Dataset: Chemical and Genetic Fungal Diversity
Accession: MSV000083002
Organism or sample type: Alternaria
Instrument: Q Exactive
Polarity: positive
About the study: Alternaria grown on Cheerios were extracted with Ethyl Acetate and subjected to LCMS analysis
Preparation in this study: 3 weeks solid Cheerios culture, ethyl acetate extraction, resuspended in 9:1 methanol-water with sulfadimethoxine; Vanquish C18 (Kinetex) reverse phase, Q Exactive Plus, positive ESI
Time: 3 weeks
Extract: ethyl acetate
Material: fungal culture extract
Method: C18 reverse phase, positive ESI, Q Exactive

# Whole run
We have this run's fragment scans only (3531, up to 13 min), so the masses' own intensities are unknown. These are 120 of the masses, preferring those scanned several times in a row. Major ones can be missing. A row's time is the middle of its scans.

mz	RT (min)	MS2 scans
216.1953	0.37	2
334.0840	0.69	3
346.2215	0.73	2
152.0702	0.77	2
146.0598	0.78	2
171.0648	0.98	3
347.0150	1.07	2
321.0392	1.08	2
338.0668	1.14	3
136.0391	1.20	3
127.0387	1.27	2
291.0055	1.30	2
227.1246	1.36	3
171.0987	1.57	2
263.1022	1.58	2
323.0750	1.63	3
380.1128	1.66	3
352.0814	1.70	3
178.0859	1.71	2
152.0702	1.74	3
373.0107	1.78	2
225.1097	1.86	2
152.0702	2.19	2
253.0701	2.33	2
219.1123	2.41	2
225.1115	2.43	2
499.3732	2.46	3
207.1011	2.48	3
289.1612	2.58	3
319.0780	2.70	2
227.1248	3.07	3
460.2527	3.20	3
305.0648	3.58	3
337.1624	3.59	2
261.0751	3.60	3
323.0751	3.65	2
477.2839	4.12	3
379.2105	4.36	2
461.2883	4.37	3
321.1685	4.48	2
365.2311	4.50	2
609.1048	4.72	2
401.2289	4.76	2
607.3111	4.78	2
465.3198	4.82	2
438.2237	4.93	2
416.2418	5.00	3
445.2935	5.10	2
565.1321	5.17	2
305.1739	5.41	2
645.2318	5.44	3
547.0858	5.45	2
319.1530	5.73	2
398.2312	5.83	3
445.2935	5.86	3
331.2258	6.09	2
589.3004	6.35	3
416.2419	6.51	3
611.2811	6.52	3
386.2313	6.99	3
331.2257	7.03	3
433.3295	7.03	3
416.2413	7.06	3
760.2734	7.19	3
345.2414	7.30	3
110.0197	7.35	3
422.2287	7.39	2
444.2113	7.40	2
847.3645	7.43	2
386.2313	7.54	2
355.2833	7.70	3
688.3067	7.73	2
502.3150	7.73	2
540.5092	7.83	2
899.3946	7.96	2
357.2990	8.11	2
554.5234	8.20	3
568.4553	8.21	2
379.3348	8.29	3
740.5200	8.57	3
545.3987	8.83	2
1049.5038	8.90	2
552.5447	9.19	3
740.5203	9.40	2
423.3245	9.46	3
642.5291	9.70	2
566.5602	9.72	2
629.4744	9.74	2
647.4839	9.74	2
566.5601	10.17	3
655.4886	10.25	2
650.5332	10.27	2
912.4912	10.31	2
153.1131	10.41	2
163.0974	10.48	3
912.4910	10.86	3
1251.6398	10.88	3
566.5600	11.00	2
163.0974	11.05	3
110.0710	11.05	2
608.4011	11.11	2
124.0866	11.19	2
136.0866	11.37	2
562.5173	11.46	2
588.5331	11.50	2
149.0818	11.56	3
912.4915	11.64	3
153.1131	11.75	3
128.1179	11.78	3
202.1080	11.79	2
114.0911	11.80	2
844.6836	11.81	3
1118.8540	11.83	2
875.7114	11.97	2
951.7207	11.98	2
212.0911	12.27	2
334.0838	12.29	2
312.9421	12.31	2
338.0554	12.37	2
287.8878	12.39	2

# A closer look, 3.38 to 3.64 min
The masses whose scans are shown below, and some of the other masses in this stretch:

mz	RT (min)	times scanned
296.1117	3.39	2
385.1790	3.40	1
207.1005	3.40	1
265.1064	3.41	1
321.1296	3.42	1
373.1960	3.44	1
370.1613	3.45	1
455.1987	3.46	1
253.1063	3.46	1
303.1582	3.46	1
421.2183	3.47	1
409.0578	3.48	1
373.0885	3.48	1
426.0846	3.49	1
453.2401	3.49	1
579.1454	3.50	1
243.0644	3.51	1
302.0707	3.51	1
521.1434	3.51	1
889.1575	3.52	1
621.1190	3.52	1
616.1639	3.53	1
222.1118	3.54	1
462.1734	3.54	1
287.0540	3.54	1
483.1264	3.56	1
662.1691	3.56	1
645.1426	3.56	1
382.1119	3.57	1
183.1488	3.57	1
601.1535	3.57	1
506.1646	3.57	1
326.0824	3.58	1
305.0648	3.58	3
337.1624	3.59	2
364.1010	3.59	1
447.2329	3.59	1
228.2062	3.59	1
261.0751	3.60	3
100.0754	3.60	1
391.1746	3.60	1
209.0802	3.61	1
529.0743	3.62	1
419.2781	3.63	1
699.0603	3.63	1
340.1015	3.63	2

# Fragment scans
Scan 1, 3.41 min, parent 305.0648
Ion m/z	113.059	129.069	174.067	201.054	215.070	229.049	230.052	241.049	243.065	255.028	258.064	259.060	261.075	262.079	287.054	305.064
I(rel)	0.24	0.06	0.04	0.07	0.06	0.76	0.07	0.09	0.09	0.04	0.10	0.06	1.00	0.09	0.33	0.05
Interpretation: Ion C15H13O7+, likely [M+H]+ of C15H12O7; structure open.
Annotated peaks:
m/z 129.069 C10H9+
m/z 201.054 C12H9O3+
m/z 215.070 C13H11O3+
m/z 229.049 C13H9O4+
m/z 241.049 C14H9O4+
m/z 243.065 C14H11O4+
m/z 259.060 C14H11O5+
m/z 261.075 C14H13O5+
m/z 287.054 C15H11O6+
m/z 305.064 C15H13O7+ precursor

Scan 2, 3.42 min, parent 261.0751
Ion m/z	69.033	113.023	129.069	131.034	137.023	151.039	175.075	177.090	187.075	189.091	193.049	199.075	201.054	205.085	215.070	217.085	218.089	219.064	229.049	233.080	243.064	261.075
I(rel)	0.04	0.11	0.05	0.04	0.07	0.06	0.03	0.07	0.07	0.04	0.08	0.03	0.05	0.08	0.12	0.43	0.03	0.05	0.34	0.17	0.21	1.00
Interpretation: Ion formula C14H13O5+; adduct and structure open.
Annotated peaks:
m/z 69.033 C4H5O+
m/z 113.023 C5H5O3+
m/z 129.069 C10H9+
m/z 131.034 C5H7O4+
m/z 137.023 C7H5O3+
m/z 151.039 C8H7O3+
m/z 175.075 C11H11O2+
m/z 177.090 C11H13O2+
m/z 187.075 C12H11O2+
m/z 189.091 C12H13O2+
m/z 193.049 C10H9O4+
m/z 199.075 C13H11O2+
m/z 201.054 C12H9O3+
m/z 205.085 C12H13O3+
m/z 215.070 C13H11O3+
m/z 217.085 C13H13O3+
m/z 219.064 C12H11O4+
m/z 229.049 C13H9O4+
m/z 233.080 C13H13O4+
m/z 243.064 C14H11O4+
m/z 261.075 C14H13O5+ precursor

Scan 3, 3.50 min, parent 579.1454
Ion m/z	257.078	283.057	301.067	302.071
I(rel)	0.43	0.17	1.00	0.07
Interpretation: Ion formula C28H28NaO12+; adduct and structure open.
Annotated peaks:
m/z 257.078 C13H14NaO4+
m/z 283.057 C14H12NaO5+
m/z 301.067 C14H14NaO6+

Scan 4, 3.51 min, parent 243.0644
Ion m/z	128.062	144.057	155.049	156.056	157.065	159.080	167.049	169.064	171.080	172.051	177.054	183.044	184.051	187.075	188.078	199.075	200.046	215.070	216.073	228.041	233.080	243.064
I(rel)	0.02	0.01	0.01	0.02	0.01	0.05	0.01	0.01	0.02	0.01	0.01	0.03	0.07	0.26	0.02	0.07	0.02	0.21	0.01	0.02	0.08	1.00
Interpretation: Ion formula C14H11O4+; adduct and structure open.
Annotated peaks:
m/z 155.049 C11H7O+
m/z 157.065 C11H9O+
m/z 159.080 C11H11O+
m/z 167.049 C12H7O+
m/z 169.064 C12H9O+
m/z 171.080 C12H11O+
m/z 177.054 C10H9O3+
m/z 183.044 C12H7O2+
m/z 184.051 C12H8O2+•
m/z 187.075 C12H11O2+
m/z 199.075 C13H11O2+
m/z 215.070 C13H11O3+
m/z 243.064 C14H11O4+ precursor

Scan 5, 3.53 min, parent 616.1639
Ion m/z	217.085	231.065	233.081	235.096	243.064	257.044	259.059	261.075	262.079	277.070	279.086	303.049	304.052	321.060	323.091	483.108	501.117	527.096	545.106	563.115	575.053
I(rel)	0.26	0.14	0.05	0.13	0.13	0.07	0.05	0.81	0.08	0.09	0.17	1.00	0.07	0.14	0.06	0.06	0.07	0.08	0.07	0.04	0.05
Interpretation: Ion C29H30NO14+, likely [M+NH4]+ of C29H26O14; structure open.
Annotated peaks:
m/z 217.085 C13H13O3+
m/z 231.065 C13H11O4+
m/z 233.081 C13H13O4+
m/z 235.096 C13H15O4+
m/z 243.064 C14H11O4+
m/z 257.044 C14H9O5+
m/z 259.059 C14H11O5+
m/z 261.075 C14H13O5+
m/z 277.070 C14H13O6+
m/z 279.086 C14H15O6+
m/z 303.049 C15H11O7+
m/z 321.060 C15H13O8+
m/z 323.091 C19H15O5+
m/z 483.108 C28H19O8+
m/z 501.117 C28H21O9+
m/z 527.096 C29H19O10+
m/z 545.106 C29H21O11+

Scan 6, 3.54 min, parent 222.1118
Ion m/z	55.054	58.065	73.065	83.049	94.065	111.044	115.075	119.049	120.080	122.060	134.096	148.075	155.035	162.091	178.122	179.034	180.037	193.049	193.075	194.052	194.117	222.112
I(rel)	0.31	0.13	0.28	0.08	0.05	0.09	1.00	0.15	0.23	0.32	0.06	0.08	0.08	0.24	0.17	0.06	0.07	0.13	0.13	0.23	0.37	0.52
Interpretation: Ion formula C12H16NO3+; adduct and structure open.
Annotated peaks:
m/z 55.054 C4H7+
m/z 58.065 C3H8N+
m/z 73.065 C4H9O+
m/z 83.049 C5H7O+
m/z 94.065 C6H8N+
m/z 111.044 C6H7O2+
m/z 115.075 C6H11O2+
m/z 119.049 C8H7O+
m/z 120.080 C8H10N+
m/z 122.060 C7H8NO+
m/z 134.096 C9H12N+
m/z 148.075 C9H10NO+
m/z 162.091 C10H12NO+
m/z 178.122 C11H16NO+
m/z 194.117 C11H16NO2+
m/z 222.112 C12H16NO3+ precursor

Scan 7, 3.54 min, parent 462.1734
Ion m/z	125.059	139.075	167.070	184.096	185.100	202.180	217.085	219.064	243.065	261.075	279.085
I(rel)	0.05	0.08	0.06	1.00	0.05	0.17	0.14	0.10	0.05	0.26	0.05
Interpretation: Ion C23H28NO9+, likely [M+H]+ of C23H27NO9; structure open.
Annotated peaks:
m/z 125.059 C7H9O2+
m/z 139.075 C8H11O2+
m/z 167.070 C9H11O3+
m/z 184.096 C9H14NO3+
m/z 217.085 C13H13O3+
m/z 219.064 C12H11O4+
m/z 243.065 C14H11O4+
m/z 261.075 C14H13O5+
m/z 279.085 C14H15O6+

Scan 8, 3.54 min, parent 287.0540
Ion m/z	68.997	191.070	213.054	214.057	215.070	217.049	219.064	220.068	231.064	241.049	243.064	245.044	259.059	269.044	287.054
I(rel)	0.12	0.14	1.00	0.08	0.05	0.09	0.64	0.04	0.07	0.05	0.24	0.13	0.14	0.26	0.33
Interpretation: Comes out with scan 1, and the two masses fit one molecule, C15H12O7, as [M+H]+ there and [M+H-H2O]+ here. So this ion is probably C15H11O6+.
Annotated peaks:
m/z 68.997 C3HO2+
m/z 213.054 C13H9O3+
m/z 215.070 C13H11O3+
m/z 217.049 C12H9O4+
m/z 231.064 C13H11O4+
m/z 241.049 C14H9O4+
m/z 243.064 C14H11O4+
m/z 245.044 C13H9O5+
m/z 259.059 C14H11O5+
m/z 269.044 C15H9O5+
m/z 287.054 C15H11O6+ precursor

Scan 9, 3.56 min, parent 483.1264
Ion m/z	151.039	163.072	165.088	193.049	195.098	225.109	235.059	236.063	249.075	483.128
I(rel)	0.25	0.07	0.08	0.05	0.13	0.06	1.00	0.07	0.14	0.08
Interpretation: Tentative formulas, best first: C24H20N4NaO6+ 0.14.

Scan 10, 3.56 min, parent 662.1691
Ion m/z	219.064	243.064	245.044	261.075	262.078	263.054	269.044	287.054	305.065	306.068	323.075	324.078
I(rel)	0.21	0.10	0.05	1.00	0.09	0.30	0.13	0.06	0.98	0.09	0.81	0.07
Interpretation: Tentative composition C30H32NO16+. This ion alone may not settle the call.
Annotated peaks:
m/z 219.064 C12H11O4+
m/z 243.064 C14H11O4+
m/z 245.044 C13H9O5+
m/z 261.075 C14H13O5+
m/z 263.054 C13H11O6+
m/z 269.044 C15H9O5+
m/z 287.054 C15H11O6+
m/z 305.065 C15H13O7+
m/z 323.075 C15H15O8+

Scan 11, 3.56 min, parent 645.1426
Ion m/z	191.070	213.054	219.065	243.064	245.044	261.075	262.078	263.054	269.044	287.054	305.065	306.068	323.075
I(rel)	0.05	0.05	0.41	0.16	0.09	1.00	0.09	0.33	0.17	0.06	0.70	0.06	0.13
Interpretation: Ion formula C30H29O16+; adduct and structure open.
Annotated peaks:
m/z 191.070 C11H11O3+
m/z 213.054 C13H9O3+
m/z 219.065 C12H11O4+
m/z 243.064 C14H11O4+
m/z 245.044 C13H9O5+
m/z 261.075 C14H13O5+
m/z 263.054 C13H11O6+
m/z 269.044 C15H9O5+
m/z 287.054 C15H11O6+
m/z 305.065 C15H13O7+
m/z 323.075 C15H15O8+

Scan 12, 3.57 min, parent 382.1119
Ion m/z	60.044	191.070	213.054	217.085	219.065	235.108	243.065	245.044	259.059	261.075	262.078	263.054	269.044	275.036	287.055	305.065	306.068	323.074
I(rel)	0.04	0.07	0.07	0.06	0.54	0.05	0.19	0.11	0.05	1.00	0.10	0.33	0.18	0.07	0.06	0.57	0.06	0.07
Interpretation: Ion C17H20NO9+, likely [M+NH4]+ of C17H16O9; structure open.
Annotated peaks:
m/z 191.070 C11H11O3+
m/z 213.054 C13H9O3+
m/z 217.085 C13H13O3+
m/z 219.065 C12H11O4+
m/z 243.065 C14H11O4+
m/z 245.044 C13H9O5+
m/z 259.059 C14H11O5+
m/z 261.075 C14H13O5+
m/z 263.054 C13H11O6+
m/z 269.044 C15H9O5+
m/z 287.055 C15H11O6+
m/z 305.065 C15H13O7+
m/z 323.074 C15H15O8+

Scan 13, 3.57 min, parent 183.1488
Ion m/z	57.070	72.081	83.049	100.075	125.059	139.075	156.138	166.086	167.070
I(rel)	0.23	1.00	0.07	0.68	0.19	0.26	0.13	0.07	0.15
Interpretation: Ion formula C10H19N2O+; adduct and structure open.
Annotated peaks:
m/z 57.070 C4H9+
m/z 72.081 C4H10N+
m/z 83.049 C5H7O+
m/z 100.075 C5H10NO+
m/z 156.138 C9H18NO+

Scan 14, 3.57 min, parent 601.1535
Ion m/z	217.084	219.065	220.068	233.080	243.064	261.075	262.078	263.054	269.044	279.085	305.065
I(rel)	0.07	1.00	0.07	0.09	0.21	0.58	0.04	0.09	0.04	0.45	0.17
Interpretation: Tentative composition C29H29O14+.
Annotated peaks:
m/z 219.065 C12H11O4+
m/z 233.080 C13H13O4+
m/z 243.064 C14H11O4+
m/z 261.075 C14H13O5+
m/z 263.054 C13H11O6+
m/z 269.044 C15H9O5+
m/z 279.085 C14H15O6+
m/z 305.065 C15H13O7+

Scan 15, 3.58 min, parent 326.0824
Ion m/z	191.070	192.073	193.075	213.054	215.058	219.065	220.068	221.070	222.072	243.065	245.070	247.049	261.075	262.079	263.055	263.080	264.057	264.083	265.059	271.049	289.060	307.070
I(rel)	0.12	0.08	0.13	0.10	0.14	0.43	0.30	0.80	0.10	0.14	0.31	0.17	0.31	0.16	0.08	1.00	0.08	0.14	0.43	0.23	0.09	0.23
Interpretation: Likely iron adduct ion: FeC9H24N3O4S+.

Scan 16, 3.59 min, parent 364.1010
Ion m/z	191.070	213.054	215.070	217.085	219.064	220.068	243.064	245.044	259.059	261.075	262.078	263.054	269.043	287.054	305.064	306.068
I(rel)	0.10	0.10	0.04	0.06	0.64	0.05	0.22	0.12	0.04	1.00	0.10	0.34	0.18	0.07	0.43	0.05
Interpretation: Tentative composition C17H18NO8+.
Annotated peaks:
m/z 191.070 C11H11O3+
m/z 213.054 C13H9O3+
m/z 215.070 C13H11O3+
m/z 217.085 C13H13O3+
m/z 219.064 C12H11O4+
m/z 243.064 C14H11O4+
m/z 245.044 C13H9O5+
m/z 259.059 C14H11O5+
m/z 261.075 C14H13O5+
m/z 263.054 C13H11O6+
m/z 269.043 C15H9O5+
m/z 287.054 C15H11O6+
m/z 305.064 C15H13O7+

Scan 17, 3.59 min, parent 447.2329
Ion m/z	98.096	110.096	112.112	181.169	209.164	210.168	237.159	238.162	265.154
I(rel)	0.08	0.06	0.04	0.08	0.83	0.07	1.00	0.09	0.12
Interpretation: Low-mass fragments fit 110.096 C7H12N+, 98.096 C6H12N+. Tentative formulas, best first: C20H35N2O9+ 0.35; C21H39N2O4S2+ 0.13.

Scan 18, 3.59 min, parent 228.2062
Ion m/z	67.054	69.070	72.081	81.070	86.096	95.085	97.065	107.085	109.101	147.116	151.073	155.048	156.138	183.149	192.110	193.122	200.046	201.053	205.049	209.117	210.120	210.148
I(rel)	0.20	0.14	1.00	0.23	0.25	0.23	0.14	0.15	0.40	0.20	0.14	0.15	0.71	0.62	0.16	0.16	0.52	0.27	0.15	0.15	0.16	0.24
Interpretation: Ion formula C12H26N3O+; adduct and structure open. A better scan would help confirm this.
Annotated peaks:
m/z 67.054 C5H7+
m/z 69.070 C5H9+
m/z 72.081 C4H10N+
m/z 81.070 C6H9+
m/z 86.096 C5H12N+
m/z 95.085 C7H11+
m/z 97.065 C6H9O+
m/z 107.085 C8H11+
m/z 109.101 C8H13+
m/z 156.138 C9H18NO+
m/z 183.149 C10H19N2O+

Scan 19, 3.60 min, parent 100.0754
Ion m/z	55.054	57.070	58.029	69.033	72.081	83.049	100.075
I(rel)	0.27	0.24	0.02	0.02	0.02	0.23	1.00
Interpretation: Ion formula C5H10NO+; adduct and structure open.
Annotated peaks:
m/z 55.054 C4H7+
m/z 57.070 C4H9+
m/z 58.029 C2H4NO+
m/z 69.033 C4H5O+
m/z 72.081 C4H10N+
m/z 83.049 C5H7O+
m/z 100.075 C5H10NO+ precursor

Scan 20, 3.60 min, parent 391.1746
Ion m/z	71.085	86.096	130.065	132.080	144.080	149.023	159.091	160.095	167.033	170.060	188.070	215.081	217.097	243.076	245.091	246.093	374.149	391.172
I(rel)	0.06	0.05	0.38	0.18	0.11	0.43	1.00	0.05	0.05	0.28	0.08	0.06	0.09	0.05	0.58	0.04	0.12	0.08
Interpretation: H-trp-trp-oh, C22H22N4O3, [M+H]+, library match (level 2). SMILES NC(Cc1c[nH]c2ccccc12)C(=O)NC(Cc1c[nH]c2ccccc12)C(=O)O.
Annotated peaks:
m/z 71.085 C5H11+
m/z 86.096 C5H12N+
m/z 130.065 C9H8N+ indolylmethyl (quinolinium)
m/z 132.080 C9H10N+
m/z 144.080 C10H10N+
m/z 149.023 C8H5O3+
m/z 159.091 C10H11N2+ tryptophan immonium
m/z 170.060 C11H8NO+
m/z 188.070 C11H10NO2+
m/z 215.081 C12H11N2O2+
m/z 217.097 C12H13N2O2+
m/z 243.076 C13H11N2O3+
m/z 245.091 C13H13N2O3+
m/z 374.149 C22H20N3O3+
m/z 391.172 C22H23N4O3+ precursor

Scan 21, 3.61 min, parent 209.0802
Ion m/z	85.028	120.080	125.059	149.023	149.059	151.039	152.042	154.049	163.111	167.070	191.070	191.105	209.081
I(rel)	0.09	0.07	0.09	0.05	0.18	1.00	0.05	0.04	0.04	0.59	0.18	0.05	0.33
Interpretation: Ion formula C11H13O4+; adduct and structure open.
Annotated peaks:
m/z 85.028 C4H5O2+
m/z 125.059 C7H9O2+
m/z 149.023 C8H5O3+
m/z 149.059 C9H9O2+
m/z 151.039 C8H7O3+
m/z 167.070 C9H11O3+
m/z 191.070 C11H11O3+
m/z 209.081 C11H13O4+ precursor

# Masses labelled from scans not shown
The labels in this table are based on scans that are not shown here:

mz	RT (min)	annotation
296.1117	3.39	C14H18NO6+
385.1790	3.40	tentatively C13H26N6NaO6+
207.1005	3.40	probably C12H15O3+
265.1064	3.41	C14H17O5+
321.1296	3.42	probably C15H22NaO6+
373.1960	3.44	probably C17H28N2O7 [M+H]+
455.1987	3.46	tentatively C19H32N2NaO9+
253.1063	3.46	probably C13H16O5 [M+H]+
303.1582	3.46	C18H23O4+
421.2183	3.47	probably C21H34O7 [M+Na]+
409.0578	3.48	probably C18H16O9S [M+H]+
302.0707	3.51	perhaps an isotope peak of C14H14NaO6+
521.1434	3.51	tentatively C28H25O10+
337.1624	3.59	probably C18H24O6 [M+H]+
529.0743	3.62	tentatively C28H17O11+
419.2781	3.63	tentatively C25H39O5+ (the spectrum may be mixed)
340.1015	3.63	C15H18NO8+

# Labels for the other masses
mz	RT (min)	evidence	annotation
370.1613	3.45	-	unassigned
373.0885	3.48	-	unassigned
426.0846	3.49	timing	probably [M+NH4]+ of the molecule that gives 409.0578 (C18H16O9S)
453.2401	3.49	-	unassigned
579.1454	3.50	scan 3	C28H28NaO12+
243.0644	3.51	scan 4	C14H11O4+
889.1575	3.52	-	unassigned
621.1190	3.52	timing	probably [M+Na]+ of the molecule that gives 616.1639 (C29H26O14)
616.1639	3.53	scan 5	probably C29H26O14 [M+NH4]+
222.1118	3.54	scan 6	C12H16NO3+
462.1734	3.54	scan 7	probably C23H27NO9 [M+H]+
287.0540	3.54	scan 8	C15H11O6+
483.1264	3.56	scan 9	unassigned
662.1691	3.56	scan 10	tentatively C30H32NO16+
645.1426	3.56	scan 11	C30H29O16+
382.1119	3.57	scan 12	probably C17H16O9 [M+NH4]+
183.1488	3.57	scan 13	C10H19N2O+
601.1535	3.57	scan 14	tentatively C29H29O14+
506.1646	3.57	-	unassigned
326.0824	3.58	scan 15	probably an iron adduct ion
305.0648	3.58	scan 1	probably C15H12O7 [M+H]+
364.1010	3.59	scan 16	tentatively C17H18NO8+
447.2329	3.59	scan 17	unassigned
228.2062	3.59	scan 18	probably C12H26N3O+
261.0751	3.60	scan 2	C14H13O5+
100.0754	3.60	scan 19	C5H10NO+
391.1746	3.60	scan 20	putatively H-trp-trp-oh, C22H22N4O3 [M+H]+
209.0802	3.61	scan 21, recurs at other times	C11H13O4+ (perhaps background, or a peak's tail)
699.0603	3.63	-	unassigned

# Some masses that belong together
- At 3.48 min, 2 masses probably come from one molecule, C18H16O9S: 409.0578 [M+H]+ and 426.0846 [M+NH4]+.
- At 3.53 min, 2 masses probably come from one molecule, C29H26O14: 616.1639 [M+NH4]+ and 621.1190 [M+Na]+.